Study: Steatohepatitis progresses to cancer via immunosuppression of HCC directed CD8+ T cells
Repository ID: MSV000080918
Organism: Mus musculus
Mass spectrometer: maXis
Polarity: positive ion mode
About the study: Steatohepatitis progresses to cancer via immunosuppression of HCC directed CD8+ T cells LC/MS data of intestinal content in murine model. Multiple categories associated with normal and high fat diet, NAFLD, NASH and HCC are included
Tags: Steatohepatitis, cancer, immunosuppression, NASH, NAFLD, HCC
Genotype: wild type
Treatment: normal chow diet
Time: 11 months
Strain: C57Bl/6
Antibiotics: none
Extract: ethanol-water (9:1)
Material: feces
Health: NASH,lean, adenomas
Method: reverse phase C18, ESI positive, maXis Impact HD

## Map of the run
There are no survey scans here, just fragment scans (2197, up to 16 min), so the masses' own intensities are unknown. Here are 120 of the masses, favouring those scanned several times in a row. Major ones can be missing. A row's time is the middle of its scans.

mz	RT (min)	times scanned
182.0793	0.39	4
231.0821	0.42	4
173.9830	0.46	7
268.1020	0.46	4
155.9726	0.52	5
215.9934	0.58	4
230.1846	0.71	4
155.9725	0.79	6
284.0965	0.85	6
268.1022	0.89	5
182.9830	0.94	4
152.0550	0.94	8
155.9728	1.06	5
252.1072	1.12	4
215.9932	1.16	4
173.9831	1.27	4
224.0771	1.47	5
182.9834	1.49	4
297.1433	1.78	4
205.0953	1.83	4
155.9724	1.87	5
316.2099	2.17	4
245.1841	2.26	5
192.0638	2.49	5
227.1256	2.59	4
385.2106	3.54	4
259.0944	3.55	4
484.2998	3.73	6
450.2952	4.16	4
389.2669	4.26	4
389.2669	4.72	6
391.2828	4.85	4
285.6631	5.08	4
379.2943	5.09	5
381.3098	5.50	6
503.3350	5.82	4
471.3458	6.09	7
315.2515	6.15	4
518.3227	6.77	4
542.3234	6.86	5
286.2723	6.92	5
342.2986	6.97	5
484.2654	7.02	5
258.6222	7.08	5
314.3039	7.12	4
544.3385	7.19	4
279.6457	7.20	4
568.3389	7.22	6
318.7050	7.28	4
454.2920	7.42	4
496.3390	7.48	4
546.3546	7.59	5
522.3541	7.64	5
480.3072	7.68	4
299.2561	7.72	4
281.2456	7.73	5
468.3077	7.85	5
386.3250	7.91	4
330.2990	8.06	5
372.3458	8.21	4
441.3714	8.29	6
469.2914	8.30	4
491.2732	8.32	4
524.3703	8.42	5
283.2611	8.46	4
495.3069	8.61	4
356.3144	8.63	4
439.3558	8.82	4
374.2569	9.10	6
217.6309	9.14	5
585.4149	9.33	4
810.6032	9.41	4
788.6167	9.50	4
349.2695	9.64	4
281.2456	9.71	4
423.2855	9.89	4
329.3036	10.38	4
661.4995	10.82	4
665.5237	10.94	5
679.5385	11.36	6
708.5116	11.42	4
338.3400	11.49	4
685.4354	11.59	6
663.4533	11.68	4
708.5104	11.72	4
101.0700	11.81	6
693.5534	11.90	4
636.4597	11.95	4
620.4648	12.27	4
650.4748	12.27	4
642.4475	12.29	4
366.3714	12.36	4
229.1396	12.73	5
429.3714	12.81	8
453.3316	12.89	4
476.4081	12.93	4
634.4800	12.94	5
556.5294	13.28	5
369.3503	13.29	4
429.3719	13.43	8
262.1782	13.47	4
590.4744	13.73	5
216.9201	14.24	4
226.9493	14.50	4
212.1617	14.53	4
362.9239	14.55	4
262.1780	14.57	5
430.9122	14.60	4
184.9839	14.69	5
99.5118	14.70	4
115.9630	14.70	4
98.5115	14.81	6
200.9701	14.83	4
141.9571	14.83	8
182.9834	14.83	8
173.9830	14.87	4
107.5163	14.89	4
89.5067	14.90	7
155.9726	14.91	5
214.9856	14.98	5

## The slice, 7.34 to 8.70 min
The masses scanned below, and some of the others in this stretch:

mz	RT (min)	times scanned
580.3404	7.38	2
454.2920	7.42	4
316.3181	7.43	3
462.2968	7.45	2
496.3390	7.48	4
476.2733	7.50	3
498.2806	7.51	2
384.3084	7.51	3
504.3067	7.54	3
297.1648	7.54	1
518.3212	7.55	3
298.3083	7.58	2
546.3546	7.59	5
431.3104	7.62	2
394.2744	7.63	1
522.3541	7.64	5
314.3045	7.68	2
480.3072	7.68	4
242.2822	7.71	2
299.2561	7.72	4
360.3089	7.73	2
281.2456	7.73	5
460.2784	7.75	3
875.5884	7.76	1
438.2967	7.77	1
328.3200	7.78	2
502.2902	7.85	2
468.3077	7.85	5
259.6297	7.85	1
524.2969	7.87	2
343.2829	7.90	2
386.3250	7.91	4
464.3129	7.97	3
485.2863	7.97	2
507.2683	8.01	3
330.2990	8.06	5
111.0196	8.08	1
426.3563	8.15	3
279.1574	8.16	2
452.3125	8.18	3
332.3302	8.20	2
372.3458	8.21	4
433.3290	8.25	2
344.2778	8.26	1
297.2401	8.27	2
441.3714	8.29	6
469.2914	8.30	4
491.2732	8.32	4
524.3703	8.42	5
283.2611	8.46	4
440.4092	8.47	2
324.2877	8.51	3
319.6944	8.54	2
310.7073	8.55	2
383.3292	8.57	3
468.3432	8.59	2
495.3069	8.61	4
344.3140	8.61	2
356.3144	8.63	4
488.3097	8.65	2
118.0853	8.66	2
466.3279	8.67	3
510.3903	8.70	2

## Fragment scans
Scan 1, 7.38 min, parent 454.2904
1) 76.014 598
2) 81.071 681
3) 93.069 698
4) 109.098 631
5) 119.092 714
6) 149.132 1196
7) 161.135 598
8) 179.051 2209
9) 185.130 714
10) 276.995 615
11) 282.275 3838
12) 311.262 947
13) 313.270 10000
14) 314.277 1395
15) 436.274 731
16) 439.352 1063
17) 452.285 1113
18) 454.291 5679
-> Lipid: LPE 16:0 (C21H44NO7P, [M+H]+).
Peak assignments: 454.291: C21H45NO7P+ (precursor); 149.132: C11H17+; 93.069: C7H9+; 81.071: C6H9+

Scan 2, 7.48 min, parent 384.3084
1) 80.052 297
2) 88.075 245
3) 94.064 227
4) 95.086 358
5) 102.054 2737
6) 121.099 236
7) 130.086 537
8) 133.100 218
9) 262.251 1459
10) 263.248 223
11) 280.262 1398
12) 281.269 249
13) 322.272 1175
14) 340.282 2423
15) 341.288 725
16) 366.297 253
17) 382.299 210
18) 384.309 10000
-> Ion formula probably C22H42NO4+. (p = 0.83).
Peak assignments: 384.309: C22H42NO4+ (precursor); 366.297: C22H40NO3+ (loss of H2O); 340.282: C20H38NO3+ (loss of C2H4O); 322.272: C20H36NO2+ (loss of C2H6O2); 280.262: C18H34NO+; 262.251: C18H32N+; 133.100: C10H13+; 130.086: C6H12NO2+; 102.054: C4H8NO2+; 95.086: C7H11+; 94.064: C6H8N+; 88.075: C4H10NO+

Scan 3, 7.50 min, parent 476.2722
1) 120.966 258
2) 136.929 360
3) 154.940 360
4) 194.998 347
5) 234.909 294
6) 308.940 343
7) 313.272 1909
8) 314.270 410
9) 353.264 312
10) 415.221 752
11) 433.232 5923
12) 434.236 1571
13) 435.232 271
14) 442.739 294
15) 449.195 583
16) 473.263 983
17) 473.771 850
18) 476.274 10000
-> Comes out with scan 1, and the two masses fit one molecule, C21H44NO7P, as [M+H]+ there and [M+Na]+ here. Likely the lipid LPE 16:0 (C21H44NO7P, [M+Na]+). (p = 0.78).
Peak assignments: 476.274: C21H44NNaO7P+ (precursor); 433.232: C19H39NaO7P+ (loss of C2H5N); 415.221: C19H37NaO6P+ (loss of C2H7NO); 353.264: C19H38NaO4+; 314.270: C18H36NO3+; 313.272: C19H37O3+

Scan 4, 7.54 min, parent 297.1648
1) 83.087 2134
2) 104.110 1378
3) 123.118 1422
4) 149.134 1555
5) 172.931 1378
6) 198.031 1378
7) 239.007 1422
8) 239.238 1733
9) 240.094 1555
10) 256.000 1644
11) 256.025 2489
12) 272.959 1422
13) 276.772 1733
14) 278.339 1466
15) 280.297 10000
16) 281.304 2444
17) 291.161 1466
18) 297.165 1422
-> Small ions: 149.134 C11H17+, 123.118 C9H15+, 83.087 C6H11+. No confident formula. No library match.

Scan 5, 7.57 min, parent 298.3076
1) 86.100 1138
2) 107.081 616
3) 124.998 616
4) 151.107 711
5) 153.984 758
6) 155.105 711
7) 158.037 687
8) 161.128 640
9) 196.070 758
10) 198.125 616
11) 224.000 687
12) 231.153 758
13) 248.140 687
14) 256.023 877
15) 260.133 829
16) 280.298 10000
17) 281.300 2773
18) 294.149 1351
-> Ion formula probably C19H40NO+. This scan alone may not settle the call. (p = 0.52).
Peak assignments: 280.298: C19H38N+ (loss of H2O)

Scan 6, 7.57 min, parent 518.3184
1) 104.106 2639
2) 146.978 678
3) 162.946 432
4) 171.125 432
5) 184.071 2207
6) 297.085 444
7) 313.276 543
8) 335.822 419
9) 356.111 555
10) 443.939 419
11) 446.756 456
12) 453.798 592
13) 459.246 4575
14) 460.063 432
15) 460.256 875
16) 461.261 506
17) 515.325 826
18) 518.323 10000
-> Tentatively the lipid LPC 16:0 (C24H50NO7P, [M+Na]+). (p = 0.65).
Peak assignments: 518.323: C24H50NNaO7P+ (precursor); 461.261: C21H43NaO7P+ (loss of C3H7N); 459.246: C21H41NaO7P+ (loss of C3H9N); 104.106: C5H14NO+

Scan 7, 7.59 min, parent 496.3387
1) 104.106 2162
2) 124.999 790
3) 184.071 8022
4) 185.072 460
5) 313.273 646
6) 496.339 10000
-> Comes out with scan 6, and together they fit one molecule, C24H50NO7P, as [M+Na]+ there and [M+H]+ here. LPC 16:0, C24H50NO7P, [M+H]+; lysophosphatidylcholine by its class-specific fragments. The spectrum gives chain length, not branching or attachment site.
Peak assignments: 496.339: C24H51NO7P+ (precursor); 313.273: C19H37O3+; 184.071: C5H15NO4P+; 124.999: C2H6O4P+; 104.106: C5H14NO+

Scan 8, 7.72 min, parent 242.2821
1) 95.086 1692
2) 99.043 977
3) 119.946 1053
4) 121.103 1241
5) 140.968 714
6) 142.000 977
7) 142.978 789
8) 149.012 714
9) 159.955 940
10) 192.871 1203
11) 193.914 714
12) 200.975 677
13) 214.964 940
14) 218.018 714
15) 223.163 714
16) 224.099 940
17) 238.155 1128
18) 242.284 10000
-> Ion formula probably C16H36N+. This scan alone may not settle the call.

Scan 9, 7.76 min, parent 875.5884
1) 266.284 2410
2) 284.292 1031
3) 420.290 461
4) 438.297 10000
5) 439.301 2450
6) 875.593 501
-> Ion formula probably C42H89N2O12P2+. (p = 0.58).
Peak assignments: 875.593: C42H89N2O12P2+ (precursor); 284.292: C18H38NO+; 266.284: C18H36N+

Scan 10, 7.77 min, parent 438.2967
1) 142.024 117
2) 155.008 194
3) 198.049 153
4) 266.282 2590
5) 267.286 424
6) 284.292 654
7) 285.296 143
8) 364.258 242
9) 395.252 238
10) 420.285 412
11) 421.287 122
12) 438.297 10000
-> C21H44NO6P, [M+H]+: LPE O-16:1 or an isomer (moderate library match).
Peak assignments: 438.297: C21H45NO6P+ (precursor); 420.285: C21H43NO5P+ (loss of H2O); 364.258: C18H39NO4P+ (loss of C3H6O2); 284.292: C18H38NO+; 266.282: C18H36N+

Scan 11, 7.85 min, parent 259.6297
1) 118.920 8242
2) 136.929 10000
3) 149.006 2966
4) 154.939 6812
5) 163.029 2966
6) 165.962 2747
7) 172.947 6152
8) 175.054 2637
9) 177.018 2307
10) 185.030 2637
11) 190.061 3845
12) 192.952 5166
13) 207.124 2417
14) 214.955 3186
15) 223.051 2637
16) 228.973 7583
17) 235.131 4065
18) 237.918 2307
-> Likely inorganic or metal-containing ion. This scan alone may not settle the call. (p = 0.54)

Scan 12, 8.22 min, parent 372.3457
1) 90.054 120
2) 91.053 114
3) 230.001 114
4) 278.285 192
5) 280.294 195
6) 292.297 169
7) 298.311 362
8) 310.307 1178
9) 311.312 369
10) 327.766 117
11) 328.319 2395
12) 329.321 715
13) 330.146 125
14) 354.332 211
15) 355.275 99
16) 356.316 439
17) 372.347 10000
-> The ion is C22H46NO3+. (p = 0.99).
Peak assignments: 372.347: C22H46NO3+ (precursor); 356.316: C21H42NO3+ (loss of CH4); 328.319: C20H42NO2+ (loss of C2H4O); 310.307: C20H40NO+ (loss of C2H6O2); 298.311: C19H40NO+ (loss of C3H6O2); 292.297: C20H38N+; 278.285: C19H36N+; 91.053: C7H7+; 90.054: C3H8NO2+

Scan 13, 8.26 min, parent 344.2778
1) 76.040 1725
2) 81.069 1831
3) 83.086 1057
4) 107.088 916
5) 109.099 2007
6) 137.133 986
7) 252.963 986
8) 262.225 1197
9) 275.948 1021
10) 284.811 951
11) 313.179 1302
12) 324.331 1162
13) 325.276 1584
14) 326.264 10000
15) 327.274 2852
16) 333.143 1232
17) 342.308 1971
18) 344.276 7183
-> The ion is C19H38NO4+. This scan alone may not settle the call.

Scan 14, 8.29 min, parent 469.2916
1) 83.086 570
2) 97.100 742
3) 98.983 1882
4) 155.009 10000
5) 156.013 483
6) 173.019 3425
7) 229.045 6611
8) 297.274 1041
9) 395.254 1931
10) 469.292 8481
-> Lipid LPG O-16:1 (C22H45O8P, [M+H]+); chains and positions are not fixed. (p = 0.94).
Peak assignments: 469.292: C22H46O8P+ (precursor); 395.254: C19H40O6P+ (loss of C3H6O2); 229.045: C6H14O7P+; 173.019: C3H10O6P+; 155.009: C3H8O5P+; 98.983: H4O4P+; 97.100: C7H13+; 83.086: C6H11+

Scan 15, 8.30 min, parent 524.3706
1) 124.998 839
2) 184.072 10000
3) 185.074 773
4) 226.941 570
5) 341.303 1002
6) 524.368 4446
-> The ion is C26H55NO7P+. (p = 1.00). Likely class: Glycerophospholipids.
Peak assignments: 524.368: C26H55NO7P+ (precursor); 341.303: C21H41O3+; 184.072: C5H15NO4P+; 124.998: C2H6O4P+

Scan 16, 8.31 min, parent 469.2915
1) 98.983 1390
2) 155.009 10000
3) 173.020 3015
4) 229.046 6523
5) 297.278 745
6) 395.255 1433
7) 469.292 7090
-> Lipid LPG O-16:1 (C22H45O8P, [M+H]+); chains and positions are not fixed. (p = 0.94).
Peak assignments: 469.292: C22H46O8P+ (precursor); 395.255: C19H40O6P+ (loss of C3H6O2); 297.278: C19H37O2+; 229.046: C6H14O7P+; 173.020: C3H10O6P+; 155.009: C3H8O5P+; 98.983: H4O4P+

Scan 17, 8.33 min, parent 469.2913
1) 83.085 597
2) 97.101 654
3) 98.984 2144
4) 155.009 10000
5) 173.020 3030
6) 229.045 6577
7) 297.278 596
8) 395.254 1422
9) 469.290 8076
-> Lipid LPG O-16:1 (C22H45O8P, [M+H]+); chains and positions are not fixed. (p = 0.94).
Peak assignments: 469.290: C22H46O8P+ (precursor); 395.254: C19H40O6P+ (loss of C3H6O2); 297.278: C19H37O2+; 229.045: C6H14O7P+; 173.020: C3H10O6P+; 155.009: C3H8O5P+; 98.984: H4O4P+; 97.101: C7H13+; 83.085: C6H11+

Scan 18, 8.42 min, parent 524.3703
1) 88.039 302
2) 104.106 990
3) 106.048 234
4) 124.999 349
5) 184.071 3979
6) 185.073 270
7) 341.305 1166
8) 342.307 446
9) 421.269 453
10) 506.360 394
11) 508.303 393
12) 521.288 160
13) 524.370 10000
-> Lipid: LPC 18:0 (C26H54NO7P, [M+H]+).
Peak assignments: 524.370: C26H55NO7P+ (precursor); 506.360: C26H53NO6P+ (loss of H2O); 421.269: C21H42O6P+; 341.305: C21H41O3+; 124.999: C2H6O4P+; 106.048: C3H8NO3+; 104.106: C5H14NO+; 88.039: C3H6NO2+

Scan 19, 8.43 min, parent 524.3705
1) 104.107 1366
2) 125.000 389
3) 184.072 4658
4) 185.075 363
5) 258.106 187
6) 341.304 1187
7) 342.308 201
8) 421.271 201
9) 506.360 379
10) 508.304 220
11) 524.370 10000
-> LPC 18:0, C26H54NO7P, [M+H]+; lysophosphatidylcholine by its class-specific fragments.
Peak assignments: 524.370: C26H55NO7P+ (precursor); 506.360: C26H53NO6P+ (loss of H2O); 421.271: C21H42O6P+; 341.304: C21H41O3+; 184.072: C5H15NO4P+; 125.000: C2H6O4P+; 104.107: C5H14NO+

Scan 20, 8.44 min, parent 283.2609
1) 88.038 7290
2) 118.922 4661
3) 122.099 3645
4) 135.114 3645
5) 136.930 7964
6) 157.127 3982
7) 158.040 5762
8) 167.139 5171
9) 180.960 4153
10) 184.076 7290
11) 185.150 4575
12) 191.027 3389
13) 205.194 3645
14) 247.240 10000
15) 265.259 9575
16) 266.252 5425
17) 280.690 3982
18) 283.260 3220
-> Losses from the precursor: 2 H2O to 247.240. No confident formula. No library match.

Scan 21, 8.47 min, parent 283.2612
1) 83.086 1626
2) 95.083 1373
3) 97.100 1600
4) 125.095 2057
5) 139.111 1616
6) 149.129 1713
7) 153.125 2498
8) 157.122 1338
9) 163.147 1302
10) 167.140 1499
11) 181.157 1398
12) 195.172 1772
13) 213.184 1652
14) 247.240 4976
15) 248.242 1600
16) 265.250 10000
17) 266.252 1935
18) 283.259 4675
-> The ion is C18H35O2+. (p = 1.00).
Peak assignments: 265.250: C18H33O+ (loss of H2O); 247.240: C18H31+ (loss of 2 H2O); 213.184: C13H25O2+ (loss of C5H10); 195.172: C13H23O+ (loss of C5H12O); 181.157: C12H21O+; 157.122: C9H17O2+; 139.111: C9H15O+; 125.095: C8H13O+; 97.100: C7H13+; 83.086: C6H11+

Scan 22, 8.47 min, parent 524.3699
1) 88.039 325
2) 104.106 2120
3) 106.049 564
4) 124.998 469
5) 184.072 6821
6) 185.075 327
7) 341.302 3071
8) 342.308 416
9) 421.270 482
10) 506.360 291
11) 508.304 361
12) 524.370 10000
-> lysophosphatidylcholine; LPC 18:0; C26H54NO7P; [M+H]+.
Peak assignments: 524.370: C26H55NO7P+ (precursor); 506.360: C26H53NO6P+ (loss of H2O); 421.270: C21H42O6P+; 341.302: C21H41O3+; 184.072: C5H15NO4P+; 124.998: C2H6O4P+; 106.049: C3H8NO3+; 104.106: C5H14NO+; 88.039: C3H6NO2+

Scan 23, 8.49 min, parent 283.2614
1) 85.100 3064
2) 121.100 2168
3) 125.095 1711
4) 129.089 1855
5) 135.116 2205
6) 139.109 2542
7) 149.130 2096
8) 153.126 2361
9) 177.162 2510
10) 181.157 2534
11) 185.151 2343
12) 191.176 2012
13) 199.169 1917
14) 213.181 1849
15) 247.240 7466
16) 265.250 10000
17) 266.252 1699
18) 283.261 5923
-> The ion is C18H35O2+. (p = 1.00).
Peak assignments: 283.261: C18H35O2+ (precursor); 265.250: C18H33O+ (loss of H2O); 247.240: C18H31+ (loss of 2 H2O); 199.169: C12H23O2+ (loss of C6H12); 181.157: C12H21O+; 153.126: C10H17O+; 135.116: C10H15+; 125.095: C8H13O+; 121.100: C9H13+; 85.100: C6H13+

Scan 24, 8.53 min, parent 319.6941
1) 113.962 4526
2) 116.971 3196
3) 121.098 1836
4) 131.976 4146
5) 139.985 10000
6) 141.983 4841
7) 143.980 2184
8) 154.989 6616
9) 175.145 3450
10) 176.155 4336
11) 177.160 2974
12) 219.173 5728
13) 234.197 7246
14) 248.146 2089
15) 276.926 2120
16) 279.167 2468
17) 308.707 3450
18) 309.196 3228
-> No confident formula. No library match.

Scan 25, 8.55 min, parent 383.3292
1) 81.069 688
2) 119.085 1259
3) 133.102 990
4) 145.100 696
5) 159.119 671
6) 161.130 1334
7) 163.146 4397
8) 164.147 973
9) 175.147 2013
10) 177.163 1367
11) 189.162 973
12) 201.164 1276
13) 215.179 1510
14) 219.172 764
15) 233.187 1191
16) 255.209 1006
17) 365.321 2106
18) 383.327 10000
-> The ion is C27H43O+. (p = 1.00).
Peak assignments: 383.327: C27H43O+ (precursor); 365.321: C27H41+ (loss of H2O); 255.209: C19H27+; 219.172: C15H23O+; 215.179: C16H23+; 201.164: C15H21+; 177.163: C13H21+; 175.147: C13H19+; 163.146: C12H19+; 145.100: C11H13+; 133.102: C10H13+; 119.085: C9H11+; 81.069: C6H9+

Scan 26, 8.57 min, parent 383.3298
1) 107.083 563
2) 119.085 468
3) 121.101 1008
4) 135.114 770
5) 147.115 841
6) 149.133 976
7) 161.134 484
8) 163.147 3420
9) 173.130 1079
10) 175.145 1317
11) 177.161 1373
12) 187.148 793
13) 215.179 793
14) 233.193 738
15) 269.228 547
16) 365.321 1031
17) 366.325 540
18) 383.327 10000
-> The ion is C27H43O+. (p = 1.00).
Peak assignments: 383.327: C27H43O+ (precursor); 365.321: C27H41+ (loss of H2O); 269.228: C20H29+; 215.179: C16H23+; 187.148: C14H19+; 163.147: C12H19+; 149.133: C11H17+; 147.115: C11H15+; 121.101: C9H13+; 119.085: C9H11+

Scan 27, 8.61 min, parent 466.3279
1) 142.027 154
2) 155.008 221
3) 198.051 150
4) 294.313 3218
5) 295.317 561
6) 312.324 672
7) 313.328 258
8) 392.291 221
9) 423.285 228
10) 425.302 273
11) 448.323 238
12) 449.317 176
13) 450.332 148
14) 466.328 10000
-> The ion is C23H49NO6P+. (p = 1.00). Likely class: Glycerophospholipids.
Peak assignments: 466.328: C23H49NO6P+ (precursor); 448.323: C23H47NO5P+ (loss of H2O); 425.302: C21H46O6P+ (loss of C2H3N); 423.285: C21H44O6P+ (loss of C2H5N); 392.291: C20H43NO4P+ (loss of C3H6O2); 312.324: C20H42NO+; 294.313: C20H40N+; 198.051: C5H13NO5P+

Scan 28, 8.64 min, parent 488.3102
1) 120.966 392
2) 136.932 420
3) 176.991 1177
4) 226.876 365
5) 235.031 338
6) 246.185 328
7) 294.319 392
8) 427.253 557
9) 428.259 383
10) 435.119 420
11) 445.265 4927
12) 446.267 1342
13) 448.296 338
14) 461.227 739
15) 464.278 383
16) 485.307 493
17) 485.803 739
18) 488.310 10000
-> Tentatively the lipid LPE O-18:1 (C23H48NO6P, [M+Na]+). (p = 0.58).
Peak assignments: 488.310: C23H48NNaO6P+ (precursor); 445.265: C21H43NaO6P+ (loss of C2H5N); 427.253: C21H41NaO5P+ (loss of C2H7NO); 294.319: C20H40N+; 176.991: C3H7NaO5P+

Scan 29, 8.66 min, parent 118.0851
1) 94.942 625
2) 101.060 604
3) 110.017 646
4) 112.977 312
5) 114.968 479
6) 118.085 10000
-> Ion formula probably C5H12NO2+.

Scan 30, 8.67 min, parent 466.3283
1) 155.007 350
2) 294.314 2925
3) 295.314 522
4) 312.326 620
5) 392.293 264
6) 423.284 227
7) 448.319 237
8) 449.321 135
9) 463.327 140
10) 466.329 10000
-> Comes out with scan 28, and together they fit one molecule, C23H48NO6P, as [M+Na]+ there and [M+H]+ here. That would make the ion C23H49NO6P+.
Peak assignments: 466.329: C23H49NO6P+ (precursor); 448.319: C23H47NO5P+ (loss of H2O); 423.284: C21H44O6P+ (loss of C2H5N); 392.293: C20H43NO4P+ (loss of C3H6O2); 312.326: C20H42NO+; 294.314: C20H40N+

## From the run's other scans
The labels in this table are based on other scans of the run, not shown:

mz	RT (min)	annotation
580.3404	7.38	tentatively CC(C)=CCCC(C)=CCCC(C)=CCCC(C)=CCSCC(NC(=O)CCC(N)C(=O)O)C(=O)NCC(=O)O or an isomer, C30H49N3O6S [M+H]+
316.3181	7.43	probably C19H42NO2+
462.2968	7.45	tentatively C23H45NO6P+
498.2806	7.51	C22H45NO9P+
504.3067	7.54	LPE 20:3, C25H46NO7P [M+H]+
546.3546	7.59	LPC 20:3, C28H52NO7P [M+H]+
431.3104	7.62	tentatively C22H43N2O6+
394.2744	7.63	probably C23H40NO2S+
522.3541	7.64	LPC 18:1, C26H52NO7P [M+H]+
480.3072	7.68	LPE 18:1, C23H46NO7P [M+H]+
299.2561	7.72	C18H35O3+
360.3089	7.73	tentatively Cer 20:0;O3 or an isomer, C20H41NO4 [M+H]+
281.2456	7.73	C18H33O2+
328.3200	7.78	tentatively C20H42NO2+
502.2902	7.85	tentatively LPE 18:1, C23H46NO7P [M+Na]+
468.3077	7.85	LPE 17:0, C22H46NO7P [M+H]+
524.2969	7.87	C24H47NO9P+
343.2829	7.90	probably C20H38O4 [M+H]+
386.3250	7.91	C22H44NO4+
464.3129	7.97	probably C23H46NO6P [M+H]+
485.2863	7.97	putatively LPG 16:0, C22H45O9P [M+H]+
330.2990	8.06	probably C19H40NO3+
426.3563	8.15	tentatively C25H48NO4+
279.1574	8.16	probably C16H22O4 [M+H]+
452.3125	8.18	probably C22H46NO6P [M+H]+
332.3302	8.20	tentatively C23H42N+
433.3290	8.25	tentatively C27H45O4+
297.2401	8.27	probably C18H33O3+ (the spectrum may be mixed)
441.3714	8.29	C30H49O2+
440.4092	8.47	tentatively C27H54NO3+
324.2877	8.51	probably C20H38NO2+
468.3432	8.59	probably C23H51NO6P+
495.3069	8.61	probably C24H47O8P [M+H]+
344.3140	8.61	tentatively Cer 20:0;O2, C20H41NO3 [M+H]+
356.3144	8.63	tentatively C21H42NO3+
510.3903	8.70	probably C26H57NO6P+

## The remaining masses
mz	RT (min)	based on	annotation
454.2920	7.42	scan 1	LPE 16:0, C21H44NO7P [M+H]+
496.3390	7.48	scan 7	LPC 16:0, C24H50NO7P [M+H]+
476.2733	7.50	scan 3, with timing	probably [M+Na]+ of the molecule that gives 454.2920 (LPE 16:0)
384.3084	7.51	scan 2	tentatively C22H42NO4+
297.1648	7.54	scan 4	not assigned
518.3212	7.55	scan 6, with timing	probably [M+Na]+ of the molecule that gives 496.3390 (LPC 16:0)
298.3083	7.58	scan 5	tentatively C19H40NO+
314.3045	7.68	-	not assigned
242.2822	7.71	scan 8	tentatively C16H36N+
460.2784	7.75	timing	probably [M+Na]+ of the molecule that gives 438.2967 (tentatively LPE O-16:1 or an isomer)
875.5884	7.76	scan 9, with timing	probably [2M+H]+ of the molecule that gives 438.2967 (tentatively LPE O-16:1 or an isomer)
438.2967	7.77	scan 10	tentatively LPE O-16:1 or an isomer, C21H44NO6P [M+H]+
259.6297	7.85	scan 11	probably an inorganic or metal-containing ion
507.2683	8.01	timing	probably [M+Na]+ of the molecule that gives 485.2863 (putatively LPG 16:0)
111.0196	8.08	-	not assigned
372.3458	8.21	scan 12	C22H46NO3+
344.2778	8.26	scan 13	probably C19H38NO4+
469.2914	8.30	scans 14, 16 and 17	LPG O-16:1, C22H45O8P [M+H]+
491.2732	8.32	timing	probably [M+Na]+ of the molecule that gives 469.2914 (LPG O-16:1)
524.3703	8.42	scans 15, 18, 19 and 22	LPC 18:0, C26H54NO7P [M+H]+
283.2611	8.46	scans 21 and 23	C18H35O2+
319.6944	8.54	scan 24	not assigned
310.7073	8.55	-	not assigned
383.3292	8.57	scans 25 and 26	C27H43O+
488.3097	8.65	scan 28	tentatively LPE O-18:1, C23H48NO6P [M+Na]+
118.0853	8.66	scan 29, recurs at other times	tentatively C5H12NO2+ (perhaps background, or a peak's tail)
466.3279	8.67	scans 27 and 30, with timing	probably [M+H]+ of the molecule that gives 488.3097 (tentatively LPE O-18:1)

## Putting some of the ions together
- At 7.42 min, 2 masses probably come from one molecule, LPE 16:0 (C21H44NO7P): 454.2920 [M+H]+ and 476.2733 [M+Na]+.
- At 7.48 min, 2 masses probably come from one molecule, LPC 16:0 (C24H50NO7P): 496.3390 [M+H]+ and 518.3212 [M+Na]+.
- At 7.77 min, 3 masses probably come from one molecule, tentatively LPE O-16:1 or an isomer (C21H44NO6P): 438.2967 [M+H]+, 460.2784 [M+Na]+ and 875.5884 [2M+H]+.
- At 7.97 min, 2 masses probably come from one molecule, putatively LPG 16:0 (C22H45O9P): 485.2863 [M+H]+ and 507.2683 [M+Na]+.
- At 8.30 min, 2 masses probably come from one molecule, LPG O-16:1 (C22H45O8P): 469.2914 [M+H]+ and 491.2732 [M+Na]+.
- At 8.65 min, 2 masses probably come from one molecule, tentatively LPE O-18:1 (C23H48NO6P): 488.3097 [M+Na]+ and 466.3279 [M+H]+.